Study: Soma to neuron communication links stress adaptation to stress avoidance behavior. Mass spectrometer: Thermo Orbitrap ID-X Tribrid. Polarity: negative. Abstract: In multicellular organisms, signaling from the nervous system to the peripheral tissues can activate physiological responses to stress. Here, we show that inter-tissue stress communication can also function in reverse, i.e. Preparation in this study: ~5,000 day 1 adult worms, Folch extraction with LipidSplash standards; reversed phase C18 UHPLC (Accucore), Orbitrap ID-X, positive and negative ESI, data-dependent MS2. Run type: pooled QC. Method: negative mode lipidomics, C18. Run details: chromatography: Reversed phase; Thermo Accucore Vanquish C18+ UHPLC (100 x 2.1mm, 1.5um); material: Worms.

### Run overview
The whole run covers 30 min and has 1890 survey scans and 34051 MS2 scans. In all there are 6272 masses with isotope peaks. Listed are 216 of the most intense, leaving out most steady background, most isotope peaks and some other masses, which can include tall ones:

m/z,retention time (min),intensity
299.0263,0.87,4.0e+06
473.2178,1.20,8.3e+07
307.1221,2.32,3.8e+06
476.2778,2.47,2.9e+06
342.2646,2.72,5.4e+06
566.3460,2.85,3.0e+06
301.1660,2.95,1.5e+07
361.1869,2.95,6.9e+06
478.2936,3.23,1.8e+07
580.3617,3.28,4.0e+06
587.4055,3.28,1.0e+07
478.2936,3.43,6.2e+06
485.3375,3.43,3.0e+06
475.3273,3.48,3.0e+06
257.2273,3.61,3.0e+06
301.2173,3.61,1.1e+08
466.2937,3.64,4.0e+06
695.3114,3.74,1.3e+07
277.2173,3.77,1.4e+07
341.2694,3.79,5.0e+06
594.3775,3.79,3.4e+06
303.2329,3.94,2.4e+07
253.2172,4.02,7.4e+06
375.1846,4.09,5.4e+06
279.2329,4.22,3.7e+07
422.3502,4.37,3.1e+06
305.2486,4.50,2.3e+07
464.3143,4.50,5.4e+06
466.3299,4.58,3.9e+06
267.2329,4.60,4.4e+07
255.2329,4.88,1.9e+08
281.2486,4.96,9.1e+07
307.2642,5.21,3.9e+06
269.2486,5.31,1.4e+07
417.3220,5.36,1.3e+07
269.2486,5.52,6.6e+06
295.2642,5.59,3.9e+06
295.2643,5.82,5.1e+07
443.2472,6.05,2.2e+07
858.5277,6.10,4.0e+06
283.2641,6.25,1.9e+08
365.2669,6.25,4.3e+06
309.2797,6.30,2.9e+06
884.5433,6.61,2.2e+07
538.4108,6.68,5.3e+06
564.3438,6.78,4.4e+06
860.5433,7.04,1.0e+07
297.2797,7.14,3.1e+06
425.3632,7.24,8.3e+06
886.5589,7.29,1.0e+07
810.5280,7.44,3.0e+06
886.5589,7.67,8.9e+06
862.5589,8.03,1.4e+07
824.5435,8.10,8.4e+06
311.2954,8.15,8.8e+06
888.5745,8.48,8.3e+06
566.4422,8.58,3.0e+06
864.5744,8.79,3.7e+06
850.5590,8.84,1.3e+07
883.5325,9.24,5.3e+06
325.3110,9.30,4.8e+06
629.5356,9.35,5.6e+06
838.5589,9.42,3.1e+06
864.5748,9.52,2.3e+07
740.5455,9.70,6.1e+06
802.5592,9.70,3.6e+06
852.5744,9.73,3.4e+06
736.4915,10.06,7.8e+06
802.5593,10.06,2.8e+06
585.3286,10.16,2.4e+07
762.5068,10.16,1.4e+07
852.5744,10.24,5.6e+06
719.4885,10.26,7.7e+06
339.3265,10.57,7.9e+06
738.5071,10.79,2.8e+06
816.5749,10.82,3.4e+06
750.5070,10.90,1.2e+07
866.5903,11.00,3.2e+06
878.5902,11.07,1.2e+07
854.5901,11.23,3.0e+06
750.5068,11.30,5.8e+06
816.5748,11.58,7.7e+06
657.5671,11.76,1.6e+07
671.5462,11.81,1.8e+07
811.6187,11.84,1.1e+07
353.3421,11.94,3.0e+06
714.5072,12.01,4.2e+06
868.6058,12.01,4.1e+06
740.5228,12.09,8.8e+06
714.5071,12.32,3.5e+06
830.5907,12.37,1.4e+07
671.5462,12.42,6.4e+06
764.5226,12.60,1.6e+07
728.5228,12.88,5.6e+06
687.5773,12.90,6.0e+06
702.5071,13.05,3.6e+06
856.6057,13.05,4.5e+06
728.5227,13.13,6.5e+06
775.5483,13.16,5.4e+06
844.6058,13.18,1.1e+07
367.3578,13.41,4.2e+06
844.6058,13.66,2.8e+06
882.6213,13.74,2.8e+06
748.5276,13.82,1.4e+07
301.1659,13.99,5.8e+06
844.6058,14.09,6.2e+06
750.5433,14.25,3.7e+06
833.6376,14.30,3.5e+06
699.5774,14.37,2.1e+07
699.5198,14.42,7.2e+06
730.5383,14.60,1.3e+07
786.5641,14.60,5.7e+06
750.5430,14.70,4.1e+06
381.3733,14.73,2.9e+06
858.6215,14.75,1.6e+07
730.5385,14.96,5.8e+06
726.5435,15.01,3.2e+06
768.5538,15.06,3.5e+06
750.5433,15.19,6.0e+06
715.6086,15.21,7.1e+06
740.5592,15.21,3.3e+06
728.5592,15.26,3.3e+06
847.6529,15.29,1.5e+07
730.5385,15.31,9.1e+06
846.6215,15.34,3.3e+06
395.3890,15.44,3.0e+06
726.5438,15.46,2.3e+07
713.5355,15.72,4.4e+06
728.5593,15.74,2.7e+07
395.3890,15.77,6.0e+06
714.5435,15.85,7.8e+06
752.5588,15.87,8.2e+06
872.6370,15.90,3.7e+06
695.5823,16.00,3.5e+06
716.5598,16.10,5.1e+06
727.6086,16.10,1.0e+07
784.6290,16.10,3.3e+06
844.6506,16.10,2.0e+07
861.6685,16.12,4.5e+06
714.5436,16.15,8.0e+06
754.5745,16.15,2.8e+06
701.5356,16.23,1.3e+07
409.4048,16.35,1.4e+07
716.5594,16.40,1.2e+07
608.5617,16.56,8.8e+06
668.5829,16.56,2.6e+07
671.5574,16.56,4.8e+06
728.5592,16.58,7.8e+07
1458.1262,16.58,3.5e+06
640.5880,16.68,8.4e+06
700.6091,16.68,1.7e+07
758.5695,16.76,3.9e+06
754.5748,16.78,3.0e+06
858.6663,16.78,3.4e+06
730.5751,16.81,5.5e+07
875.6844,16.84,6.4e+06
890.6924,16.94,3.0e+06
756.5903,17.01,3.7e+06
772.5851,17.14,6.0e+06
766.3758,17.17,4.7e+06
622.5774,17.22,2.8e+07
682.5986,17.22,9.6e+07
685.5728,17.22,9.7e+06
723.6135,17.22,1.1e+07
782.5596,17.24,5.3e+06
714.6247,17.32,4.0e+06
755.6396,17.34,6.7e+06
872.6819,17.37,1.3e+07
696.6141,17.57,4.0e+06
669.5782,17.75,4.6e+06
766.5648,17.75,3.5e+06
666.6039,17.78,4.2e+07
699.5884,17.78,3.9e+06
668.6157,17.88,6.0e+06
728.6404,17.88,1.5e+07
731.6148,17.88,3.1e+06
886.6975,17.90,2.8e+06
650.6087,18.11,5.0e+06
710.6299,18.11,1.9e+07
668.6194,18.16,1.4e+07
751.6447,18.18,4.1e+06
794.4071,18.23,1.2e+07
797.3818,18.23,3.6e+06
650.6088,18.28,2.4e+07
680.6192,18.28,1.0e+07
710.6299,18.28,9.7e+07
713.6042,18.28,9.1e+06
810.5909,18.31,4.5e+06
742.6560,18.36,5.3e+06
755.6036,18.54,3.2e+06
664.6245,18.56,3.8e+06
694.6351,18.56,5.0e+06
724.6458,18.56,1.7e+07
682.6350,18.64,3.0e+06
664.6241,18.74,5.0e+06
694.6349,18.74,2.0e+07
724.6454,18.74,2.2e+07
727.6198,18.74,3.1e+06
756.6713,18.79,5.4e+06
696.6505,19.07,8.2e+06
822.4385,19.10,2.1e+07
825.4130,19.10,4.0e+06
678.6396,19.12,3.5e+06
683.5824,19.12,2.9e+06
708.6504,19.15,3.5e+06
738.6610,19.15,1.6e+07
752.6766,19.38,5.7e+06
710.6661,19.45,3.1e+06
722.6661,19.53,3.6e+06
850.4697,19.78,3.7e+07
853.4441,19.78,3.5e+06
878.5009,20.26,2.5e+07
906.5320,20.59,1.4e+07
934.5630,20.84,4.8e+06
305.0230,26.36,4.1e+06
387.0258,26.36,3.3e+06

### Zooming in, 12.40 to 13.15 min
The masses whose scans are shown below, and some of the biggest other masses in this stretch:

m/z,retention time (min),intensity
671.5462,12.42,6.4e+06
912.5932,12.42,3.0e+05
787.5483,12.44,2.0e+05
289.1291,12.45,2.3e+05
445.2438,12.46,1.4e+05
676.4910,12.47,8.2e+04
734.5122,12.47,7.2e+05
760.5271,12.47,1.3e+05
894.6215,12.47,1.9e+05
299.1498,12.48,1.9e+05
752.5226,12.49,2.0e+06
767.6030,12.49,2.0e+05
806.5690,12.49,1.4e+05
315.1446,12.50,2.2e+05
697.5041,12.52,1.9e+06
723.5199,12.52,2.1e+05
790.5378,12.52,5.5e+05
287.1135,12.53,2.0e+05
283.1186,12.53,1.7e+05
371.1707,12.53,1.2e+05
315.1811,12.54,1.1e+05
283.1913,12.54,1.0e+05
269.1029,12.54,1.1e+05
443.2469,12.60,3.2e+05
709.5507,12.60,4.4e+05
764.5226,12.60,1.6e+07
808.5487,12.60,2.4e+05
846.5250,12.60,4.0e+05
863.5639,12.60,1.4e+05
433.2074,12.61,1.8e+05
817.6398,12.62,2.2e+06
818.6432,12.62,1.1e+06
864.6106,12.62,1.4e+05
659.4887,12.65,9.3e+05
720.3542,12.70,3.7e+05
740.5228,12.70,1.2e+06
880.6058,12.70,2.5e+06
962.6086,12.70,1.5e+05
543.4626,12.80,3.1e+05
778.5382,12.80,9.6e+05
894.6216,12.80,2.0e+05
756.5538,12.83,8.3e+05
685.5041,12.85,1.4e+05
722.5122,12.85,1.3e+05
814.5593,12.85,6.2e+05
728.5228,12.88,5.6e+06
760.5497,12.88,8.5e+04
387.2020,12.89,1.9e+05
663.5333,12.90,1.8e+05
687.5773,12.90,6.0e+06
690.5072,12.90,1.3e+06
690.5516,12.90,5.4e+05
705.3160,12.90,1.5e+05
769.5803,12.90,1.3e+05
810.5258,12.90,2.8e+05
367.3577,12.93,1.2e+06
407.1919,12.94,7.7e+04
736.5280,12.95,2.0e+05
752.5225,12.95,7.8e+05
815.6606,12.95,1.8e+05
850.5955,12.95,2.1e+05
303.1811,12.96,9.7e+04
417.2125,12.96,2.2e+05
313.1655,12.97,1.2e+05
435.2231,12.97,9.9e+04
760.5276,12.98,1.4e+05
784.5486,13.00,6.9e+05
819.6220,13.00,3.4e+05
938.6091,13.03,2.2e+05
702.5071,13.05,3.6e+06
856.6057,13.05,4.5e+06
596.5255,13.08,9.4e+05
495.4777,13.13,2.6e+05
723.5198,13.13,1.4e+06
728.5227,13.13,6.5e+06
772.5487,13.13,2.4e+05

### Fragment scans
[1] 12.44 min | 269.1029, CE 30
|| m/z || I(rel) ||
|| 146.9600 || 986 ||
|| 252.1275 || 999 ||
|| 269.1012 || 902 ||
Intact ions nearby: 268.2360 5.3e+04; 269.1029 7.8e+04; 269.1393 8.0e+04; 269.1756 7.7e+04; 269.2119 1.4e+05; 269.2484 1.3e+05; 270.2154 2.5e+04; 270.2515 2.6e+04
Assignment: Best ion formula, uncertain: C13H17O6-. A better scan would help confirm this. The spectrum may be mixed.

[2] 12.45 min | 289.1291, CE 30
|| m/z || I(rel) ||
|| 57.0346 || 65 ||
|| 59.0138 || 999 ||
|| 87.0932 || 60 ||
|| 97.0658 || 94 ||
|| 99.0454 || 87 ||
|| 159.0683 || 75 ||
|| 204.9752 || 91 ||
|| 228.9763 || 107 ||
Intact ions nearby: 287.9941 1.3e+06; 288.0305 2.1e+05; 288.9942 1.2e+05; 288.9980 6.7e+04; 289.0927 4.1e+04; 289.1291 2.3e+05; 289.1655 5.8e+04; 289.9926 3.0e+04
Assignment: Best ion formula, uncertain: C13H21O7-. (p = 0.80) The spectrum may be mixed.

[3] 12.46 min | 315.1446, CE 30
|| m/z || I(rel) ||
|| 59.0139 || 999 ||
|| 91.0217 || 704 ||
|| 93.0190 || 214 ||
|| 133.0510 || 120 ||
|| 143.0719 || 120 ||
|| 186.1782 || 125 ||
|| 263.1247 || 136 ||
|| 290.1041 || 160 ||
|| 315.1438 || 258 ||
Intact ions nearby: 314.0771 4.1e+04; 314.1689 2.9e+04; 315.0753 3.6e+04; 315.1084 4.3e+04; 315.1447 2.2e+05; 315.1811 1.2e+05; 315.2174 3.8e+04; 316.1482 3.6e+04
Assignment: Best ion formula, uncertain: C15H23O7-. A better scan would help confirm this. (p = 0.90) The spectrum may be mixed.

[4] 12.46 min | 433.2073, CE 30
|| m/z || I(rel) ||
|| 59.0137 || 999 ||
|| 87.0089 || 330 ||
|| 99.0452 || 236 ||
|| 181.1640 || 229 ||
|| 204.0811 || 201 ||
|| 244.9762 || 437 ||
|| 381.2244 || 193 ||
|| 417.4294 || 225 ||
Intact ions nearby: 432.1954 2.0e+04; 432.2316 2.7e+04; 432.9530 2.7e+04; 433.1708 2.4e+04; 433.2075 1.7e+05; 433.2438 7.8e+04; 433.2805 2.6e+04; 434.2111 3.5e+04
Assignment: Composition C20H33O10-; not identified further. A better scan would help confirm this. (p = 0.95)

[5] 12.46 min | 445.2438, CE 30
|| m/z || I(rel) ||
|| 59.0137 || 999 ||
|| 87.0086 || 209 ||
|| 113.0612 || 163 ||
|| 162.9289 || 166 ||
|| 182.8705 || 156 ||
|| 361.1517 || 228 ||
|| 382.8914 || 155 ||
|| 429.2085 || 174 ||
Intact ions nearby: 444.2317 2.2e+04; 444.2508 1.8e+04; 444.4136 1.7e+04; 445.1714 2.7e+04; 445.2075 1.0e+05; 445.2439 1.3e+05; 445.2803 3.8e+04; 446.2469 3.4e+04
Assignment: Peaks explained: 113.0612 C6H9O2-, 87.0086 C3H3O3-, 59.0137 C2H3O2-. Best ion formula, uncertain: C22H37O9-. (p = 0.75) The spectrum may be mixed.

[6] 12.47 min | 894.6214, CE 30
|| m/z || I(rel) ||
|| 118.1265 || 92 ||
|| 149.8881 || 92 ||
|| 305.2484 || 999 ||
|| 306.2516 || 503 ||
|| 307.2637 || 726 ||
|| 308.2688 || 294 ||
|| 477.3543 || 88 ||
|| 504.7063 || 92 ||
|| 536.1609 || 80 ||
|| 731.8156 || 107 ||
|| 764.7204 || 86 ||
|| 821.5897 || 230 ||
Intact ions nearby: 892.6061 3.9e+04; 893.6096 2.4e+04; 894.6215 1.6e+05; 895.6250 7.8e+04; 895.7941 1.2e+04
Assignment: A weak lead: PS 44:4, C50H90NO10P, [M-H]-. A better scan would help confirm this. (p = 0.67)

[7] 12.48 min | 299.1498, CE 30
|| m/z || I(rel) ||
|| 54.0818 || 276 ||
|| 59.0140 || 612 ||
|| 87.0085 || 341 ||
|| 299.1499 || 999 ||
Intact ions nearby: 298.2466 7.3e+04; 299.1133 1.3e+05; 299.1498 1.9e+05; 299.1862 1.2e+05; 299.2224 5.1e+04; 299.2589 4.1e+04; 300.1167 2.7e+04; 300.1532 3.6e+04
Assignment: Fragments: 87.0085 C3H3O3-, 59.0140 C2H3O2-. Best ion formula, uncertain: C15H23O6-. (p = 0.66) The spectrum may be mixed.

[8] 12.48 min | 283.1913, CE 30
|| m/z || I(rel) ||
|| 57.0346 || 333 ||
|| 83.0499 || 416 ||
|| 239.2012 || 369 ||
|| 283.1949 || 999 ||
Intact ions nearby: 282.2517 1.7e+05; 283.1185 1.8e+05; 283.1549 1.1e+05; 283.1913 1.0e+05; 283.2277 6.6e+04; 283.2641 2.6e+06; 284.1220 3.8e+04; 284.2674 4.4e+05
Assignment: C16H27O4-; most likely C16H28O4 as [M-H]-. No structure assigned. (p = 0.87) The spectrum may be mixed.
Ranked candidates for C16H28O4 [M-H]-:
10-Hexyl-11,12-dioxatricyclo[7.2.1.01,6]dodecane-2,3-diol, CCCCCCC1OC23OC1CCC2CCC(O)C3O: 0.09
2-cycloheptyl-2-hexylpropanedioic acid, CCCCCCC(C(=O)O)(C(=O)O)C1CCCCCC1: 0.06
4,4-dimethyl-2-nonyl-5-oxooxolane-3-carboxylic acid, CCCCCCCCCC1OC(=O)C(C)(C)C1C(=O)O: 0.04
2,7-dibutyloct-4-enedioic acid, CCCCC(CC=CCC(CCCC)C(=O)O)C(=O)O: 0.03
none of these: 0.78

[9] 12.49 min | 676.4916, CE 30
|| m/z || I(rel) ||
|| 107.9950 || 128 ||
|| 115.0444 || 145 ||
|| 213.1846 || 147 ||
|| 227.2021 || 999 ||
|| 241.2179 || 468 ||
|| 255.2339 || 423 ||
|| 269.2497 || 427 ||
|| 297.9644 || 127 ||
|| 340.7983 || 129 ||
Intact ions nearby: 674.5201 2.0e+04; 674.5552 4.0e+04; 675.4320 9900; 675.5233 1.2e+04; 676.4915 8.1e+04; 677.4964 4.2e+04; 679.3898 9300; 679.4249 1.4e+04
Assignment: Fragment formulas: 241.2179 C15H29O2-, 227.2021 C14H27O2-. C36H71NO8P-; most likely C36H72NO8P as [M-H]-. No structure assigned.

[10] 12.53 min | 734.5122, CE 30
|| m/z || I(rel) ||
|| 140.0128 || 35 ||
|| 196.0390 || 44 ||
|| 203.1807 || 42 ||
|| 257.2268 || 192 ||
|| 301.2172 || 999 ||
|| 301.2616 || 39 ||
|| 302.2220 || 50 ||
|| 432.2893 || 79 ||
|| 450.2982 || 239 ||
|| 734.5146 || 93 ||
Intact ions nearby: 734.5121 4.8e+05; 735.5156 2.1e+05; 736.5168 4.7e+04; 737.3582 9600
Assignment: Best ion formula, uncertain: C42H73NO7P-.

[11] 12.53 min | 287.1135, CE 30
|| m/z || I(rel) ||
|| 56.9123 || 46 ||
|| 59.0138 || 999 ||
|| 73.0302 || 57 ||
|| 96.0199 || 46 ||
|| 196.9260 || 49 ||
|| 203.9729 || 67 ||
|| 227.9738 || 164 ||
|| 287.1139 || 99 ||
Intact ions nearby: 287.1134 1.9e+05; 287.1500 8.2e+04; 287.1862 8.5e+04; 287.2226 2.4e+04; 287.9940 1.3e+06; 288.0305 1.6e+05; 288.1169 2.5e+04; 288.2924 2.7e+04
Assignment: Best ion formula, uncertain: C13H19O7-. (p = 0.56) The spectrum may be mixed.

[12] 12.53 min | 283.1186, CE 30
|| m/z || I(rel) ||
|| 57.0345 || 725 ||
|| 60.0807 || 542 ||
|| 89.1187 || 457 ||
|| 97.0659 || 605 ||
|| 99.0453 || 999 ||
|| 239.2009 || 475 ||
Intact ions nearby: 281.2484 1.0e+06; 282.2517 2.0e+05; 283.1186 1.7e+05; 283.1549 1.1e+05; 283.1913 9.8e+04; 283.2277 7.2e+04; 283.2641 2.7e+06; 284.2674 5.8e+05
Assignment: Best ion formula, uncertain: C14H19O6-. A better scan would help confirm this. (p = 0.83) The spectrum may be mixed.

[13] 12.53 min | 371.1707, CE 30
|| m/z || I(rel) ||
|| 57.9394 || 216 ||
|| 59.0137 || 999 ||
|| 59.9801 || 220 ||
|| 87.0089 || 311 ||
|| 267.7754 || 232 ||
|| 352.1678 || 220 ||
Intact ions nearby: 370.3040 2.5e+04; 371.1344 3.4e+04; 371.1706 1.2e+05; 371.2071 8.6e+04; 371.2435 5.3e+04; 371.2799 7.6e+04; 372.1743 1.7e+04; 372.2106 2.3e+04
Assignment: Fragments: 87.0089 C3H3O3-, 59.0137 C2H3O2-. Best ion formula, uncertain: C18H27O8-. (p = 0.65) The spectrum may be mixed.

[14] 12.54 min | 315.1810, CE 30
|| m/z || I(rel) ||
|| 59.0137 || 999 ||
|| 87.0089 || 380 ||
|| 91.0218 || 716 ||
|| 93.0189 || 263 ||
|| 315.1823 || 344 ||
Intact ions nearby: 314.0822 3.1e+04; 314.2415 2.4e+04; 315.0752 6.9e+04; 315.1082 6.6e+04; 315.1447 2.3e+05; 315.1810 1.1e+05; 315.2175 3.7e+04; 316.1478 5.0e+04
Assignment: Composition C16H27O6-; not identified further. A better scan would help confirm this. (p = 0.97) The spectrum may be mixed.

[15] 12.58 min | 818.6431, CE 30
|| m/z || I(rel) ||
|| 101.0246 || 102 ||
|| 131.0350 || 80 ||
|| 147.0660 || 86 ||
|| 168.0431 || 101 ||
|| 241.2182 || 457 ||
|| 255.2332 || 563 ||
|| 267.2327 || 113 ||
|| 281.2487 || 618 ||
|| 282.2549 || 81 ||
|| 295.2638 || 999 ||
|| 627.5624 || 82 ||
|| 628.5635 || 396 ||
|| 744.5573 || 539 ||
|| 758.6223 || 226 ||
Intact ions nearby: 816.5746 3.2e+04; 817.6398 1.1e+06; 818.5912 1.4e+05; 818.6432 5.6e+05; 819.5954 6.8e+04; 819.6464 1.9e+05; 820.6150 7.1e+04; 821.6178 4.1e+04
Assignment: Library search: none. Formula: undetermined. Neutral losses: C2H4O2 to 758.6223.

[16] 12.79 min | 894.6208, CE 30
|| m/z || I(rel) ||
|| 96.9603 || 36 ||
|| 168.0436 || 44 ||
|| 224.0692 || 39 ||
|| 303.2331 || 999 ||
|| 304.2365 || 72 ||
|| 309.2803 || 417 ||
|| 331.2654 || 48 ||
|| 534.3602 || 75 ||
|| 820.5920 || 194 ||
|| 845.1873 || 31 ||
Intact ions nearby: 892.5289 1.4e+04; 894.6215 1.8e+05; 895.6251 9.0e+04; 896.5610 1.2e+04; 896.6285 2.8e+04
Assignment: C50H89NO10P-; most likely C48H86NO8P as [M+CH3COO]-. No structure assigned. (p = 0.98)

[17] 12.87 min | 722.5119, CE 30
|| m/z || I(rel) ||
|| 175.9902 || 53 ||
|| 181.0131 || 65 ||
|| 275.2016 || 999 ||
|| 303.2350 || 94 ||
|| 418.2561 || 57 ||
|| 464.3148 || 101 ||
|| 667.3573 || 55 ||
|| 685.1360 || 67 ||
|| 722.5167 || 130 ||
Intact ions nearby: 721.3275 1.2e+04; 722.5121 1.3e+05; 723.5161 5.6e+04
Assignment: C41H73NO7P-; most likely C41H74NO7P as [M-H]-. No structure assigned. (p = 0.97) Likely class: Glycerophospholipids.

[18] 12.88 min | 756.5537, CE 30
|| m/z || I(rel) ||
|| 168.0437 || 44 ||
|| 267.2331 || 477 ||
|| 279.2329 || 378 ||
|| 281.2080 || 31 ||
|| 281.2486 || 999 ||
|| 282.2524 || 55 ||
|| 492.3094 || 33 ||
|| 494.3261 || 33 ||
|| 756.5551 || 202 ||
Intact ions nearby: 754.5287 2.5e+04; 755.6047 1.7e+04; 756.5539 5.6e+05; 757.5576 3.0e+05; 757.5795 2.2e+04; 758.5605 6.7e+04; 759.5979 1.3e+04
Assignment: Composition C42H79NO8P-; not identified further. (p = 1.00) Likely class: Glycerophospholipids.

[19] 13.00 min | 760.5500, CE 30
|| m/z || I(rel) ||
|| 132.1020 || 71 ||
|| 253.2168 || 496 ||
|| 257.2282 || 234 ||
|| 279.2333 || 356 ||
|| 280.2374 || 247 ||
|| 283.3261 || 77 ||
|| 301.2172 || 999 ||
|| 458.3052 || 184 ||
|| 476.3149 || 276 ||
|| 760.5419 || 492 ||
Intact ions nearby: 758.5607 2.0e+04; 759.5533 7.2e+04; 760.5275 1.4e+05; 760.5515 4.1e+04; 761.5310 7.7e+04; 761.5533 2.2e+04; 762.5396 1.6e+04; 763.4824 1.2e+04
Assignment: A weak lead: PC O-32:2, C40H78NO7P, [M+HCOO]-. A better scan would help confirm this. (p = 0.67) The spectrum may be mixed.

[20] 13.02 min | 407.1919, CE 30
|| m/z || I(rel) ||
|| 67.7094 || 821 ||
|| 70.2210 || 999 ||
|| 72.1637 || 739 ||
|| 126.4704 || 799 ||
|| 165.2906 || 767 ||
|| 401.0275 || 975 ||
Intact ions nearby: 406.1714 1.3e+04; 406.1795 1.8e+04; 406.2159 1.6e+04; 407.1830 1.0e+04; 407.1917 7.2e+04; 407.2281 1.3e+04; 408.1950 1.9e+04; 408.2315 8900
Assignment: Best ion formula, uncertain: C18H31O10-. A better scan would help confirm this. Some main peaks are unassigned, so the spectrum may be mixed.

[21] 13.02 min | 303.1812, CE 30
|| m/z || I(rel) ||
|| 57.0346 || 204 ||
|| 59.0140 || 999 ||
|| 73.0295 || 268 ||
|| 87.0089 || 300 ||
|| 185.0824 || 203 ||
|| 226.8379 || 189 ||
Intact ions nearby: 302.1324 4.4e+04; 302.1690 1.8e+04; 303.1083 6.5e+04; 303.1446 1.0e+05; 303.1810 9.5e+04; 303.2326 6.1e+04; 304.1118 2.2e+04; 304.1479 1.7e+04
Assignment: Peaks explained: 185.0824 C9H13O4-, 87.0089 C3H3O3-, 73.0295 C3H5O2-, 59.0140 C2H3O2-, 57.0346 C3H5O-. Best ion formula, uncertain: C15H27O6-. (p = 0.71) The spectrum may be mixed.

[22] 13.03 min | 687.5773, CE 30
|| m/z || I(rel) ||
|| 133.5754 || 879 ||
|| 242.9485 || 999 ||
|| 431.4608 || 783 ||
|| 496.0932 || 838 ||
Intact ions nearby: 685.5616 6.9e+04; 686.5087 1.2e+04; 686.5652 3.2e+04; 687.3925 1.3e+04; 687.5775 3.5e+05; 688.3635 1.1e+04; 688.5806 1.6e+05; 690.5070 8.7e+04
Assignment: Best ion formula, uncertain: C40H79O8-. Some main peaks are unassigned, so the spectrum may be mixed.

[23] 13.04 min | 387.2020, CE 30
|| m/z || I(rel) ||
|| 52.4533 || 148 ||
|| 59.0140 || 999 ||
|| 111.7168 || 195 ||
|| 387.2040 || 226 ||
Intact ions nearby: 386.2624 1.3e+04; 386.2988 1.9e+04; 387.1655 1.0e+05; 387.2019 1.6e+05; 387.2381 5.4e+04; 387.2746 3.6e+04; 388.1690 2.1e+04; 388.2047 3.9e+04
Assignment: Composition C19H31O8-; not identified further. A better scan would help confirm this. (p = 0.96) The spectrum may be mixed.

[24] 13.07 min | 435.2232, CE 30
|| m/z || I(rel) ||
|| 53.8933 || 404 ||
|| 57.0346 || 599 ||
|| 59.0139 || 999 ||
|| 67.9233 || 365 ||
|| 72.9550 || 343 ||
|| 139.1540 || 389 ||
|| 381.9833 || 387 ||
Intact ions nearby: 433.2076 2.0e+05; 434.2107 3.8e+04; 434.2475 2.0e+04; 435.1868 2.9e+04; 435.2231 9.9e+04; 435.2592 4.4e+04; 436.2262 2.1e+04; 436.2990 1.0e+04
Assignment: Composition C20H35O10-; not identified further. A better scan would help confirm this. Some main peaks are unassigned, so the spectrum may be mixed.

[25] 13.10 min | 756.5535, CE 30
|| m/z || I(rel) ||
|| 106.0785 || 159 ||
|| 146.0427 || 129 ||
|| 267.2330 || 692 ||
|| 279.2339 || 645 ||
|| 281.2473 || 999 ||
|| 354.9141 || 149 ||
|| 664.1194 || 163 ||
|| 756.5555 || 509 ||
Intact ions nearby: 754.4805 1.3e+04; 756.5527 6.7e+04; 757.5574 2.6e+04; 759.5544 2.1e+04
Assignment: Composition C42H79NO8P-; not identified further. (p = 1.00) Likely class: Glycerophospholipids.

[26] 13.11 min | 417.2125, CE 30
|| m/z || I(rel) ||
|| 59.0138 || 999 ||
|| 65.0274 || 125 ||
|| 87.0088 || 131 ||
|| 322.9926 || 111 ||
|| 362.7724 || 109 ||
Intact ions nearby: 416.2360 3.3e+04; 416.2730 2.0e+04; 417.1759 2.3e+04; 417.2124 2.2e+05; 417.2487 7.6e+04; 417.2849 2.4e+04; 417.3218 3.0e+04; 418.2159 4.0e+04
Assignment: Best ion formula, uncertain: C20H33O9-. (p = 0.78)

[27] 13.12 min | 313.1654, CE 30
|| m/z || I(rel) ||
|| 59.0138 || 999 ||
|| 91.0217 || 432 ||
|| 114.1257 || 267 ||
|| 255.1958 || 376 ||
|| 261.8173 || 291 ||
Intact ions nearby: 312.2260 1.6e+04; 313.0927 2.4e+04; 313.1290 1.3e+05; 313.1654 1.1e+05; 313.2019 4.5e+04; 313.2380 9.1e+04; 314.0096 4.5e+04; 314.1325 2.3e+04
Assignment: Best ion formula, uncertain: C16H25O6-. A better scan would help confirm this. The spectrum may be mixed.

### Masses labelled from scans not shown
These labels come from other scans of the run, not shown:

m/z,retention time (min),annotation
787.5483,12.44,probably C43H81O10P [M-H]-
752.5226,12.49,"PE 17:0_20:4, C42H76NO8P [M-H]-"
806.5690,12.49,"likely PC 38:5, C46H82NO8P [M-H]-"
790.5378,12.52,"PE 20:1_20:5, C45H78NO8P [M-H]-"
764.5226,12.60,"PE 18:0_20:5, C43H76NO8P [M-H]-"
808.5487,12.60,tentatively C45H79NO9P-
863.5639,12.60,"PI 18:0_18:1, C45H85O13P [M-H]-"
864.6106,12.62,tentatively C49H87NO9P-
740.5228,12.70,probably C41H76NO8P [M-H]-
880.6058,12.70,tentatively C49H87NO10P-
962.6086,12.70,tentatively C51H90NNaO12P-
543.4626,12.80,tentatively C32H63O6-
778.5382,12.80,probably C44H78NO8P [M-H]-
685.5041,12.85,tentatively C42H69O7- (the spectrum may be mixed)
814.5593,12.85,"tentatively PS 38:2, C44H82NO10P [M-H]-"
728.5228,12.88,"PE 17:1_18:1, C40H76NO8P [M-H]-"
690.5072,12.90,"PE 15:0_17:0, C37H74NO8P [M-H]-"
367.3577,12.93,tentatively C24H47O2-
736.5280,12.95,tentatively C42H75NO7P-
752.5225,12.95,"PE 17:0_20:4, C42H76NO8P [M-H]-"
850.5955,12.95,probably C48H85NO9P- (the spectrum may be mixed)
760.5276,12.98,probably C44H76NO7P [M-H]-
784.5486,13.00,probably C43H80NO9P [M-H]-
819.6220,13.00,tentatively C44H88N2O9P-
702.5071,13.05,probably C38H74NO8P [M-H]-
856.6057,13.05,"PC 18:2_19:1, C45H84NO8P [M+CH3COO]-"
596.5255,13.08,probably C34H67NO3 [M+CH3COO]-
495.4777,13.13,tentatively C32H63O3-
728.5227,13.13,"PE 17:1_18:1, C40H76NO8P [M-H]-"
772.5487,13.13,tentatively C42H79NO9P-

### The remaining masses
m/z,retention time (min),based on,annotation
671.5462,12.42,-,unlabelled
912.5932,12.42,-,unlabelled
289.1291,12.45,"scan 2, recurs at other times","tentatively C13H21O7- (the spectrum may be mixed) (perhaps background, or a peak's tail)"
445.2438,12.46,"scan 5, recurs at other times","tentatively C22H37O9- (the spectrum may be mixed) (perhaps background, or a peak's tail)"
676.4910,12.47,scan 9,probably C36H72NO8P [M-H]-
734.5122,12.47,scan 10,tentatively C42H73NO7P-
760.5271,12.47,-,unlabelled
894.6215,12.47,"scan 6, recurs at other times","tentatively PS 44:4, C50H90NO10P [M-H]- (perhaps background, or a peak's tail)"
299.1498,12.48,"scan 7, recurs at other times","tentatively C15H23O6- (the spectrum may be mixed) (perhaps background, or a peak's tail)"
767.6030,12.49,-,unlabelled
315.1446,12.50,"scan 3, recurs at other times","tentatively C15H23O7- (the spectrum may be mixed) (perhaps background, or a peak's tail)"
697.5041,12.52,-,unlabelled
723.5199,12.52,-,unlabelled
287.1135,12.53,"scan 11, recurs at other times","tentatively C13H19O7- (the spectrum may be mixed) (perhaps background, or a peak's tail)"
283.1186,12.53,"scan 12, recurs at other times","tentatively C14H19O6- (the spectrum may be mixed) (perhaps background, or a peak's tail)"
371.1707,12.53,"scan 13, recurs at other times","tentatively C18H27O8- (the spectrum may be mixed) (perhaps background, or a peak's tail)"
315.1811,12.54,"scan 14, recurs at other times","probably C16H27O6- (the spectrum may be mixed) (perhaps background, or a peak's tail)"
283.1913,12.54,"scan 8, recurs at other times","probably C16H28O4 [M-H]- (the spectrum may be mixed) (perhaps background, or a peak's tail)"
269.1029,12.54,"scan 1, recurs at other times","tentatively C13H17O6- (the spectrum may be mixed) (perhaps background, or a peak's tail)"
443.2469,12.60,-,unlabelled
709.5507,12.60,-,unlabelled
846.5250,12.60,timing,probably [M-H+CH3COONa]- of the molecule that gives 764.5226 (PE 18:0_20:5)
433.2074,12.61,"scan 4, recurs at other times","probably C20H33O10- (perhaps background, or a peak's tail)"
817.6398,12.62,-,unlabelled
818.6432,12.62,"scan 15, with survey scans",probably an isotope peak of 817.6398
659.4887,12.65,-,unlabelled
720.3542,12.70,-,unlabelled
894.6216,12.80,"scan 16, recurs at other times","probably C48H86NO8P [M+CH3COO]- (perhaps background, or a peak's tail)"
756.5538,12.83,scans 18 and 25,C42H79NO8P-
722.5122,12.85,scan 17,probably C41H74NO7P [M-H]-
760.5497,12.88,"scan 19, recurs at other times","tentatively PC O-32:2, C40H78NO7P [M+HCOO]- (the spectrum may be mixed) (perhaps background, or a peak's tail)"
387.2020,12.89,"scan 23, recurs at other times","probably C19H31O8- (the spectrum may be mixed) (perhaps background, or a peak's tail)"
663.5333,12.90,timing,probably [M+Cl]- of the molecule that gives 687.5773 (tentatively C38H76O6)
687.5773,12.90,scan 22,"tentatively C40H79O8- (the spectrum may be mixed), which with 663.5333 and 690.5516 fits [M+CH3COO]- of C38H76O6"
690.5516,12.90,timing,probably [M+NO3]- of the molecule that gives 687.5773 (tentatively C38H76O6)
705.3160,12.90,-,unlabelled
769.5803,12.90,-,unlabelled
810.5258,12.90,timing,probably [M-H+CH3COONa]- of the molecule that gives 728.5228 (PE 17:1_18:1)
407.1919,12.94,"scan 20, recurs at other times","tentatively C18H31O10- (the spectrum may be mixed) (perhaps background, or a peak's tail)"
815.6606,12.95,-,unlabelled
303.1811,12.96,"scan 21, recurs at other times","tentatively C15H27O6- (the spectrum may be mixed) (perhaps background, or a peak's tail)"
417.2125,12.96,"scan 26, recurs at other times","tentatively C20H33O9- (perhaps background, or a peak's tail)"
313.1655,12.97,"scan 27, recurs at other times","tentatively C16H25O6- (the spectrum may be mixed) (perhaps background, or a peak's tail)"
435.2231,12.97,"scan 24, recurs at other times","probably C20H35O10- (the spectrum may be mixed) (perhaps background, or a peak's tail)"
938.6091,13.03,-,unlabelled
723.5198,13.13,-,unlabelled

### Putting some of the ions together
- At 12.60 min, 2 masses probably come from one molecule, PE 18:0_20:5 (C43H76NO8P): 764.5226 [M-H]- and 846.5250 [M-H+CH3COONa]-.
- At 12.88 min, 2 masses probably come from one molecule, PE 17:1_18:1 (C40H76NO8P): 728.5228 [M-H]- and 810.5258 [M-H+CH3COONa]-.
- At 12.90 min, 3 masses probably come from one molecule, C38H76O6: 687.5773 [M+CH3COO]-, 663.5333 [M+Cl]- and 690.5516 [M+NO3]-.